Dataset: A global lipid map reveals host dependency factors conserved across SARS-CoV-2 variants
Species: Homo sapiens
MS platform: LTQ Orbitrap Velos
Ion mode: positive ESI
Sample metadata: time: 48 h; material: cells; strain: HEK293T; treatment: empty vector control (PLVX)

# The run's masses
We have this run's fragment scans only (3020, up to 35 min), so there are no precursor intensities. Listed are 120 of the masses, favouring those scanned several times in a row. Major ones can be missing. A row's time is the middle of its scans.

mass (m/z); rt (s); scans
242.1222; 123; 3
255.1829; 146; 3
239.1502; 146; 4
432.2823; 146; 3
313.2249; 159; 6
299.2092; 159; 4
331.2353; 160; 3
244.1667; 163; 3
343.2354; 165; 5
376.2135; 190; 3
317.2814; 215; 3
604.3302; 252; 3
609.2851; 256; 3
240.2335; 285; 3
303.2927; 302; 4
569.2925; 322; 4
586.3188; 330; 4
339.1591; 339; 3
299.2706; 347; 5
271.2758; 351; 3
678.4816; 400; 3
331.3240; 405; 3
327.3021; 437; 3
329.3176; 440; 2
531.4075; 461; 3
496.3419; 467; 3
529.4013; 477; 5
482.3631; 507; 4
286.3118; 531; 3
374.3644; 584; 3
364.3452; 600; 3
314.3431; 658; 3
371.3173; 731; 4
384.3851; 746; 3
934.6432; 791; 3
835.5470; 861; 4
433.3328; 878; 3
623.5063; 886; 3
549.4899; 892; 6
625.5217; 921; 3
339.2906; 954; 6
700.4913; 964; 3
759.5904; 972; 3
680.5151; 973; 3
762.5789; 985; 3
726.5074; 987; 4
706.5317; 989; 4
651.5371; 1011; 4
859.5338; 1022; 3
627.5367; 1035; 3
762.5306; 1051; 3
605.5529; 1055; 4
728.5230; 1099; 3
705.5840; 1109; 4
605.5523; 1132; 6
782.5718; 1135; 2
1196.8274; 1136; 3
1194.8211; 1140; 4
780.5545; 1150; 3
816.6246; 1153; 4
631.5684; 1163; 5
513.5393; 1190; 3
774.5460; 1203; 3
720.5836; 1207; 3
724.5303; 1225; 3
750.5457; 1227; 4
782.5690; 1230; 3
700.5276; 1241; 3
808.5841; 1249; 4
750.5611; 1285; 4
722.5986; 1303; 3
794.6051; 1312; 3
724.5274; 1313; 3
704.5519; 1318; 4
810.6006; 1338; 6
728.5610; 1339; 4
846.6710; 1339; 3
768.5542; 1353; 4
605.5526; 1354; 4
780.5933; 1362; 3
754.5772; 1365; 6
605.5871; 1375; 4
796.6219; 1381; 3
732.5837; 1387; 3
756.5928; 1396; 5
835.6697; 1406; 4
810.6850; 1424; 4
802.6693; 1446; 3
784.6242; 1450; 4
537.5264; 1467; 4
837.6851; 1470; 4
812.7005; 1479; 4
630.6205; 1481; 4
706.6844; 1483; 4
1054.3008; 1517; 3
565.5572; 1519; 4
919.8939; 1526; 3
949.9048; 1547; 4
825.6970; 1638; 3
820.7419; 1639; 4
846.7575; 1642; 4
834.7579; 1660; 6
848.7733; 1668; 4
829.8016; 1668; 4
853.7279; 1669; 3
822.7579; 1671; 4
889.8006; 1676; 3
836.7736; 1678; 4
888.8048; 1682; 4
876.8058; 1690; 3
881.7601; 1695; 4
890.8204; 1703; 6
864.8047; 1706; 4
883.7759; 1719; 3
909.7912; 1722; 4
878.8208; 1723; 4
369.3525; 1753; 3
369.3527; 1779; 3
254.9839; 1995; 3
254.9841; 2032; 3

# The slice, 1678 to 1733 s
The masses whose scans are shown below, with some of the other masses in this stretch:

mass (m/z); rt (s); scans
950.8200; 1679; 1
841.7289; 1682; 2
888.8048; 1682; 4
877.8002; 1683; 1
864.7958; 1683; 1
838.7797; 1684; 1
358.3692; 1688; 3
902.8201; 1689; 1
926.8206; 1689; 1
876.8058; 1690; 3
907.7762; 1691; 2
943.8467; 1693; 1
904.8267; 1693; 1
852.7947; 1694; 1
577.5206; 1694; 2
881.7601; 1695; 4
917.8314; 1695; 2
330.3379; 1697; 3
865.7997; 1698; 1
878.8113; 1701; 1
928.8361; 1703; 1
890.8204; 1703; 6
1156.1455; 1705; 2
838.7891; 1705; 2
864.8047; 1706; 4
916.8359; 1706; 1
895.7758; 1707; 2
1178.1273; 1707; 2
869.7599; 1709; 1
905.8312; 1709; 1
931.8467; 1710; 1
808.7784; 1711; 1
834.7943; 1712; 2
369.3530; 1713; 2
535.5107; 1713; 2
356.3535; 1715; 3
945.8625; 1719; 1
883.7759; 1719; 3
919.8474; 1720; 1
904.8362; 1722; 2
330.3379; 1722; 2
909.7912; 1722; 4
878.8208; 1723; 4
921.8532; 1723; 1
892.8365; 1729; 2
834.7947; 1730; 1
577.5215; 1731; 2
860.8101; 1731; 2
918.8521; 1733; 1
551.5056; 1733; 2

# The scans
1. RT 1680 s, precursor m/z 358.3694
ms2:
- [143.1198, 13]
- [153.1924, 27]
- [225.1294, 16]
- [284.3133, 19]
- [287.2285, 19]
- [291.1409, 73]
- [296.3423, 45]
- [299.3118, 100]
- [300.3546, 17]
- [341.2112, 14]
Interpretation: Ion formula probably C22H48NO2+.

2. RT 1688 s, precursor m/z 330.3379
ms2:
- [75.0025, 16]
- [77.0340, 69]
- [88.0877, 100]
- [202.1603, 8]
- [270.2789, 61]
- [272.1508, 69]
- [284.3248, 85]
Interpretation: The ion is C20H44NO2+. Some main peaks are unassigned, so the spectrum may be mixed.

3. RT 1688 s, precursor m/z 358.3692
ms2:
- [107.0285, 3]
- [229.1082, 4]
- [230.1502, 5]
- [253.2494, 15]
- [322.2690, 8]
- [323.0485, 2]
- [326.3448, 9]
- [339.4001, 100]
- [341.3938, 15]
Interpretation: The ion is C22H48NO2+. Some main peaks are unassigned, so the spectrum may be mixed.

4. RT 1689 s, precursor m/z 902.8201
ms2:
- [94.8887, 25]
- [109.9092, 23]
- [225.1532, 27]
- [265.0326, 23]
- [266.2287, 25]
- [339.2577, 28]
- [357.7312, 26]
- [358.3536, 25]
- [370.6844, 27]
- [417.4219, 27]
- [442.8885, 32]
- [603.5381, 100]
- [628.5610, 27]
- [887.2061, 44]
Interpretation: The ion is C57H108NO6+.

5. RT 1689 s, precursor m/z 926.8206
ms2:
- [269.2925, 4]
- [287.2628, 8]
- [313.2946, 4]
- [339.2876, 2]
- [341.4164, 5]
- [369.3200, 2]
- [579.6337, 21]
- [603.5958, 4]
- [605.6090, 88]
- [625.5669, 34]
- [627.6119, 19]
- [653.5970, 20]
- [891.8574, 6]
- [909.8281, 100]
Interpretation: Ion formula probably C59H108NO6+.

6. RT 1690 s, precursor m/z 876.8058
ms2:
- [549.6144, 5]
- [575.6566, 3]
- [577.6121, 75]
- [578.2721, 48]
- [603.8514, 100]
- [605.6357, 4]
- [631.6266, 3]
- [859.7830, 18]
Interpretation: Ion formula probably C55H106NO6+. Some main peaks are unassigned, so the spectrum may be mixed.

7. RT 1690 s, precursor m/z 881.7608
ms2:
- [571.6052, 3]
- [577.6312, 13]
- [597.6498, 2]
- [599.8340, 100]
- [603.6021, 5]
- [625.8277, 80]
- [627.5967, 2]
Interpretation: The ion is C55H102NaO6+. This scan alone may not settle the call. Some main peaks are unassigned, so the spectrum may be mixed.

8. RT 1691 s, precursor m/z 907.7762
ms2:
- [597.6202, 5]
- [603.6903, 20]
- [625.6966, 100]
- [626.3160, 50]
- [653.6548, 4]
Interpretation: The ion is C57H104NaO6+. This scan alone may not settle the call. Some main peaks are unassigned, so the spectrum may be mixed.

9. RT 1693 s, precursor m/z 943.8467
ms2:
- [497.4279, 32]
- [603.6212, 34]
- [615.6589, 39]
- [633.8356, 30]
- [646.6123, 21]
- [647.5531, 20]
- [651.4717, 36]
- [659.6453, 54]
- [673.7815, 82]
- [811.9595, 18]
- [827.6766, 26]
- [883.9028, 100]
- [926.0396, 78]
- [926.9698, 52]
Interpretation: Ion formula probably C59H111N2O6+. This ion alone may not settle the call.

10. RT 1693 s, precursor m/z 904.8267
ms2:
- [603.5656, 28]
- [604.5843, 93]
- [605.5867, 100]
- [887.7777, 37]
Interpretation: The ion is C57H108NO6+. The selected precursor is its M+2 isotope peak.

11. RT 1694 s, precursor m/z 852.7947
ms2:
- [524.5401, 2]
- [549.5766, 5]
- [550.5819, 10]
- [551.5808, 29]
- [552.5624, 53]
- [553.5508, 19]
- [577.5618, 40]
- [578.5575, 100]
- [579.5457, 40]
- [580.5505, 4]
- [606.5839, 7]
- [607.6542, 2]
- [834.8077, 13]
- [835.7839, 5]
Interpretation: Ion formula probably C53H104NO6+. The selected precursor is its M+2 isotope peak.

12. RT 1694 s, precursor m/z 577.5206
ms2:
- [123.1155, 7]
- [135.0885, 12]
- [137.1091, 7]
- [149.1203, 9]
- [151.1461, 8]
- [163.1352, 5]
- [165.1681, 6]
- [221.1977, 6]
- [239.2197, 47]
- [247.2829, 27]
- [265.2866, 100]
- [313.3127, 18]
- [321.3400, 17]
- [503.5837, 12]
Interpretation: The ion is C37H69O4+. This scan alone may not settle the call.

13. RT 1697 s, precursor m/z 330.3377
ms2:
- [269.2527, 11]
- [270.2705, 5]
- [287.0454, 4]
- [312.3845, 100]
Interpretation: The ion is C20H44NO2+. Some main peaks are unassigned, so the spectrum may be mixed.

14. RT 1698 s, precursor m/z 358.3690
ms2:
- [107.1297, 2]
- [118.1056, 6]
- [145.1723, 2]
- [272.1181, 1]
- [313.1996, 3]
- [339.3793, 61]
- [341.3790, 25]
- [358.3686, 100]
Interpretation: Ion formula probably C22H48NO2+.

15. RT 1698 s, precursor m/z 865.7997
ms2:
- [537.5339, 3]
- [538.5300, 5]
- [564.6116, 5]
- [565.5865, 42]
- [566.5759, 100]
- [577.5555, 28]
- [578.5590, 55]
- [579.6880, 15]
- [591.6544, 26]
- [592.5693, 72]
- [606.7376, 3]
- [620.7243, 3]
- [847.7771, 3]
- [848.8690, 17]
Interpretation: Ion formula probably C53H105N2O6+. This scan alone may not settle the call.
Peaks: m/z 564.6116 C38H78NO+; m/z 577.5555 C38H73O3+; m/z 592.5693 C38H74NO3+

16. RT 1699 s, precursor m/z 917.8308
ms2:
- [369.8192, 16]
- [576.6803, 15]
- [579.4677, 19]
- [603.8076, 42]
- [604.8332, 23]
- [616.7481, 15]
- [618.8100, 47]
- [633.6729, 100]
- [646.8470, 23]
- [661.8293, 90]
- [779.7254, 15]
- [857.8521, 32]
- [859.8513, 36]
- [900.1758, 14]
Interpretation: Ion formula probably C57H109N2O6+. This ion alone may not settle the call.

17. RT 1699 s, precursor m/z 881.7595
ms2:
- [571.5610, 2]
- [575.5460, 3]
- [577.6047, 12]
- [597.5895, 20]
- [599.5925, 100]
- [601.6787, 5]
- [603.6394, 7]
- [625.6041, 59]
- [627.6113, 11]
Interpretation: The ion is C55H102NaO6+. This scan alone may not settle the call.

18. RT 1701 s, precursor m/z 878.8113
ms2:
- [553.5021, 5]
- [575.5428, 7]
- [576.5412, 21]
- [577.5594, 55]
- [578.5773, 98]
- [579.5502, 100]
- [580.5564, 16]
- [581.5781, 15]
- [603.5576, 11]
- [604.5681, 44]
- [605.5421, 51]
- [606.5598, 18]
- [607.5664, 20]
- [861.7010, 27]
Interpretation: Ion formula probably C55H106NO6+. The selected precursor is its M+2 isotope peak.

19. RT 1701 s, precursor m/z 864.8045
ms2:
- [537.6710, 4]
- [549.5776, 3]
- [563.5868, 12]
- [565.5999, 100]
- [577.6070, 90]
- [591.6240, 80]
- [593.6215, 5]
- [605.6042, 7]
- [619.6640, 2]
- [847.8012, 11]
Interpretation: Ion formula probably C54H106NO6+. This scan alone may not settle the call.

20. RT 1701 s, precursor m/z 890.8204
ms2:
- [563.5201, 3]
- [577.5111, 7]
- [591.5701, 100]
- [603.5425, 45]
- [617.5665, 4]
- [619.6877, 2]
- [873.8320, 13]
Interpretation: The ion is C56H108NO6+. This scan alone may not settle the call.

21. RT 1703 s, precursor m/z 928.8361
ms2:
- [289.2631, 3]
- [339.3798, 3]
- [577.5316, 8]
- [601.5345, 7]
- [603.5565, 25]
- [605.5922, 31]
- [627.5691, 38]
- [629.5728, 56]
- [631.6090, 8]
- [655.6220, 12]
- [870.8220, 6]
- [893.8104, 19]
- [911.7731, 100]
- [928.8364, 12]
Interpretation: The ion is C59H110NO6+.

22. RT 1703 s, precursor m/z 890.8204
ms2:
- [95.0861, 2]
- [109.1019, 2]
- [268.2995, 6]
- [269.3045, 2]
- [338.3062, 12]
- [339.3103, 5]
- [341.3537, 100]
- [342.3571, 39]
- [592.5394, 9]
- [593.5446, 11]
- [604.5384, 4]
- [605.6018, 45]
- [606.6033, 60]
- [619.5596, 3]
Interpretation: Ion formula probably C56H108NO6+. Some main peaks are unassigned, so the spectrum may be mixed.

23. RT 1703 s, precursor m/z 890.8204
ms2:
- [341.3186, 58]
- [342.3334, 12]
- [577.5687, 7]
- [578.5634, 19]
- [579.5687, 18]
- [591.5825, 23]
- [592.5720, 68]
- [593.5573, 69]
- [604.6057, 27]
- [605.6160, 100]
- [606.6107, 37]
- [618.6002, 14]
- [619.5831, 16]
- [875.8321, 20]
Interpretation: The ion is C56H108NO6+.

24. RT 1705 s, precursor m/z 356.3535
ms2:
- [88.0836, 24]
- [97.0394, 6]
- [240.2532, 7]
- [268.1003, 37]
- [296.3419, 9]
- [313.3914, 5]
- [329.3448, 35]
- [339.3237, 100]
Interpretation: The ion is C22H46NO2+.

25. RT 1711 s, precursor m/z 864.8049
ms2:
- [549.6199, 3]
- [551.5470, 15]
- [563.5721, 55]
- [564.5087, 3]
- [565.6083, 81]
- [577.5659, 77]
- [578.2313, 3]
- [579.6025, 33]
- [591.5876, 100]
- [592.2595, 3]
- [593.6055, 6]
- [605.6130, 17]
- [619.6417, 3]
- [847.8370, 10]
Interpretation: The ion is C54H106NO6+. This scan alone may not settle the call.

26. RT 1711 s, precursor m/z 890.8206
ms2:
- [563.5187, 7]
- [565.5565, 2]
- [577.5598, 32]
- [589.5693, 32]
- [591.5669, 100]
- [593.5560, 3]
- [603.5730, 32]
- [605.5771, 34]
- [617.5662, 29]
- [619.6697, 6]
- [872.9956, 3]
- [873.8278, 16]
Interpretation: The ion is C56H108NO6+. This scan alone may not settle the call.

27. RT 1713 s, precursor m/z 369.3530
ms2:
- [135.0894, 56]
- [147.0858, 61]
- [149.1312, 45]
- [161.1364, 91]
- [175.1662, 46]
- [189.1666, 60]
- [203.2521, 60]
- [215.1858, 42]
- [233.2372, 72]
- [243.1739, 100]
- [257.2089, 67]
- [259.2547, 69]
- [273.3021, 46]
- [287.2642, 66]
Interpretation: Ion formula probably C27H45+. This scan alone may not settle the call. Some main peaks are unassigned, so the spectrum may be mixed.

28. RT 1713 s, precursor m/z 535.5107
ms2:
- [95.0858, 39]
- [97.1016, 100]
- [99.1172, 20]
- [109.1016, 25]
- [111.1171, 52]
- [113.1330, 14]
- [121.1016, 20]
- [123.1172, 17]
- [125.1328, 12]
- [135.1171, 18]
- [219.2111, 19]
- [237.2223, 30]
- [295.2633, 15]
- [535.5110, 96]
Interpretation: Ion formula probably C35H67O3+.
Peaks: m/z 95.0858 C7H11+; m/z 97.1016 C7H13+; m/z 99.1172 C7H15+; m/z 109.1016 C8H13+; m/z 111.1171 C8H15+; m/z 113.1330 C8H17+; m/z 121.1016 C9H13+; m/z 123.1172 C9H15+; m/z 125.1328 C9H17+; m/z 135.1171 C10H15+; m/z 219.2111 C16H27+; m/z 237.2223 C16H29O+; m/z 295.2633 C19H35O2+; m/z 535.5110 C35H67O3+ (precursor)

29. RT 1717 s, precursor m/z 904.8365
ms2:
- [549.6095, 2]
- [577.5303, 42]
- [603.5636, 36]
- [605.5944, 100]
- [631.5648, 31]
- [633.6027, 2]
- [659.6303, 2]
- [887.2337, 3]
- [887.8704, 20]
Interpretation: Ion formula probably C57H110NO6+. This scan alone may not settle the call.

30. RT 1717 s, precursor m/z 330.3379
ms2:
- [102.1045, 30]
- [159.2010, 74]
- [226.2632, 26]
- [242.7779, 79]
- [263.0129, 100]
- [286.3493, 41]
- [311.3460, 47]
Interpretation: Ion formula probably C20H44NO2+. Some main peaks are unassigned, so the spectrum may be mixed.

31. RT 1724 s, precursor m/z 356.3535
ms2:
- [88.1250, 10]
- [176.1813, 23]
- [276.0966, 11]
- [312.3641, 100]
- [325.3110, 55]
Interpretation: The ion is C22H46NO2+.
Peaks: m/z 312.3641 C21H46N+ loss of CO2; m/z 325.3110 C21H41O2+ loss of CH5N

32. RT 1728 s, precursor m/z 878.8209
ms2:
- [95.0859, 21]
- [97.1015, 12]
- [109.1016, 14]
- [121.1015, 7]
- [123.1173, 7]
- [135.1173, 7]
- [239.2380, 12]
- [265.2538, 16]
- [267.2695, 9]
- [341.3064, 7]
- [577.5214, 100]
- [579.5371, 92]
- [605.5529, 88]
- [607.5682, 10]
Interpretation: Lipid: TG 52:1 (C55H104O6, [M+NH4]+).
Peaks: m/z 95.0859 C7H11+; m/z 97.1015 C7H13+; m/z 109.1016 C8H13+; m/z 121.1015 C9H13+; m/z 123.1173 C9H15+; m/z 135.1173 C10H15+; m/z 239.2380 C16H31O+; m/z 265.2538 C18H33O+; m/z 267.2695 C18H35O+; m/z 341.3064 C21H41O3+; m/z 577.5214 C37H69O4+; m/z 579.5371 C37H71O4+; m/z 605.5529 C39H73O4+; m/z 607.5682 C39H75O4+

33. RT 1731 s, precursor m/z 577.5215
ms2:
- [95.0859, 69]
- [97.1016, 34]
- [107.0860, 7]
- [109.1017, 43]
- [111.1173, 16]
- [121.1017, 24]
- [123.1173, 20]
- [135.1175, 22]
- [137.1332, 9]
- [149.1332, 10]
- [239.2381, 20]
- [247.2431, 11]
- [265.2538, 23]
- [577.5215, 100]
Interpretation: The ion is C37H69O4+.
Peaks: m/z 95.0859 C7H11+; m/z 97.1016 C7H13+; m/z 107.0860 C8H11+; m/z 109.1017 C8H13+; m/z 111.1173 C8H15+; m/z 121.1017 C9H13+; m/z 123.1173 C9H15+; m/z 135.1175 C10H15+; m/z 137.1332 C10H17+; m/z 149.1332 C11H17+; m/z 239.2381 C16H31O+; m/z 247.2431 C18H31+; m/z 265.2538 C18H33O+; m/z 577.5215 C37H69O4+ (precursor)

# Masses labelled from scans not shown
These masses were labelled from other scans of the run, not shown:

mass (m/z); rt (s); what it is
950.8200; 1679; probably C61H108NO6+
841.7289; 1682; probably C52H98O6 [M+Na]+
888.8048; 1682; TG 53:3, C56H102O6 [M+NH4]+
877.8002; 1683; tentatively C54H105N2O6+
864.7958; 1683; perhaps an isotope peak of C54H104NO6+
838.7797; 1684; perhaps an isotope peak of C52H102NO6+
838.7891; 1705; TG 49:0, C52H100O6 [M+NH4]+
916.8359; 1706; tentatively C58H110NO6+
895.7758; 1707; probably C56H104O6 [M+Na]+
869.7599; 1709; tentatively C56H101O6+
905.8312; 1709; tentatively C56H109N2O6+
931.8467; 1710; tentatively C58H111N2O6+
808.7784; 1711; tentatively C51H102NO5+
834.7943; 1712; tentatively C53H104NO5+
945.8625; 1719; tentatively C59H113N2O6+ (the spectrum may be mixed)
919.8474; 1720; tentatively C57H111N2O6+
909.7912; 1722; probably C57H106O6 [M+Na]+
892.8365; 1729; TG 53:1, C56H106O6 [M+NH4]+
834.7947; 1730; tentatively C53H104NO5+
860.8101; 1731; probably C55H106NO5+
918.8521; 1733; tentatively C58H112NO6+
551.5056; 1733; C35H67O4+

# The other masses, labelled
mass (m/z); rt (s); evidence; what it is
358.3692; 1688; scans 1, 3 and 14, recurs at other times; tentatively C22H48NO2+ (perhaps background, or a peak's tail)
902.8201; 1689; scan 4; probably C57H108NO6+
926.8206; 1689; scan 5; tentatively C59H108NO6+
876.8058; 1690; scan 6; tentatively C55H106NO6+ (the spectrum may be mixed)
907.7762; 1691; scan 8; probably C57H104NaO6+ (the spectrum may be mixed)
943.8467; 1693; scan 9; tentatively C59H111N2O6+
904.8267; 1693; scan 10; perhaps an isotope peak of C57H108NO6+
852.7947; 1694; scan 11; perhaps an isotope peak of C53H104NO6+
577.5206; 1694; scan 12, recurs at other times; probably C37H69O4+ (perhaps background, or a peak's tail)
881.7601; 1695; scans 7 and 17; probably C55H102NaO6+ (the spectrum may be mixed)
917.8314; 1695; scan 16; tentatively C57H109N2O6+
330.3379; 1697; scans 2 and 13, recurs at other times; probably C20H44NO2+ (the spectrum may be mixed) (perhaps background, or a peak's tail)
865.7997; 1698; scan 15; tentatively C53H105N2O6+
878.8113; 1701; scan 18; perhaps an isotope peak of C55H106NO6+
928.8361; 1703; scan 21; probably C59H110NO6+
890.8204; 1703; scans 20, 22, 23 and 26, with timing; probably [M+NH4]+ of the molecule that gives 895.7758 (C56H104O6)
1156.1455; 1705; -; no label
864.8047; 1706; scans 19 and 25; tentatively C54H106NO6+
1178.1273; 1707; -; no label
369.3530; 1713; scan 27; tentatively C27H45+ (the spectrum may be mixed)
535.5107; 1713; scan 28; tentatively C35H67O3+
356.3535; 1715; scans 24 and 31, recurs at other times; probably C22H46NO2+ (perhaps background, or a peak's tail)
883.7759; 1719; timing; probably [M+Na]+ of the molecule that gives 878.8208 (TG 52:1)
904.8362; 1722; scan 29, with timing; probably [M+NH4]+ of the molecule that gives 909.7912 (C57H106O6)
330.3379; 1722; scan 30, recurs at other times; tentatively C20H44NO2+ (the spectrum may be mixed) (perhaps background, or a peak's tail)
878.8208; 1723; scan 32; TG 52:1, C55H104O6 [M+NH4]+
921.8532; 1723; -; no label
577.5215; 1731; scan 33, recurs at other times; C37H69O4+ (perhaps background, or a peak's tail)

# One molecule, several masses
- At 1707 s, 2 masses probably come from one molecule, C56H104O6: 895.7758 [M+Na]+ and 890.8204 [M+NH4]+.
- At 1722 s, 2 masses probably come from one molecule, C57H106O6: 909.7912 [M+Na]+ and 904.8362 [M+NH4]+.
- At 1723 s, 2 masses probably come from one molecule, TG 52:1 (C55H104O6): 878.8208 [M+NH4]+ and 883.7759 [M+Na]+.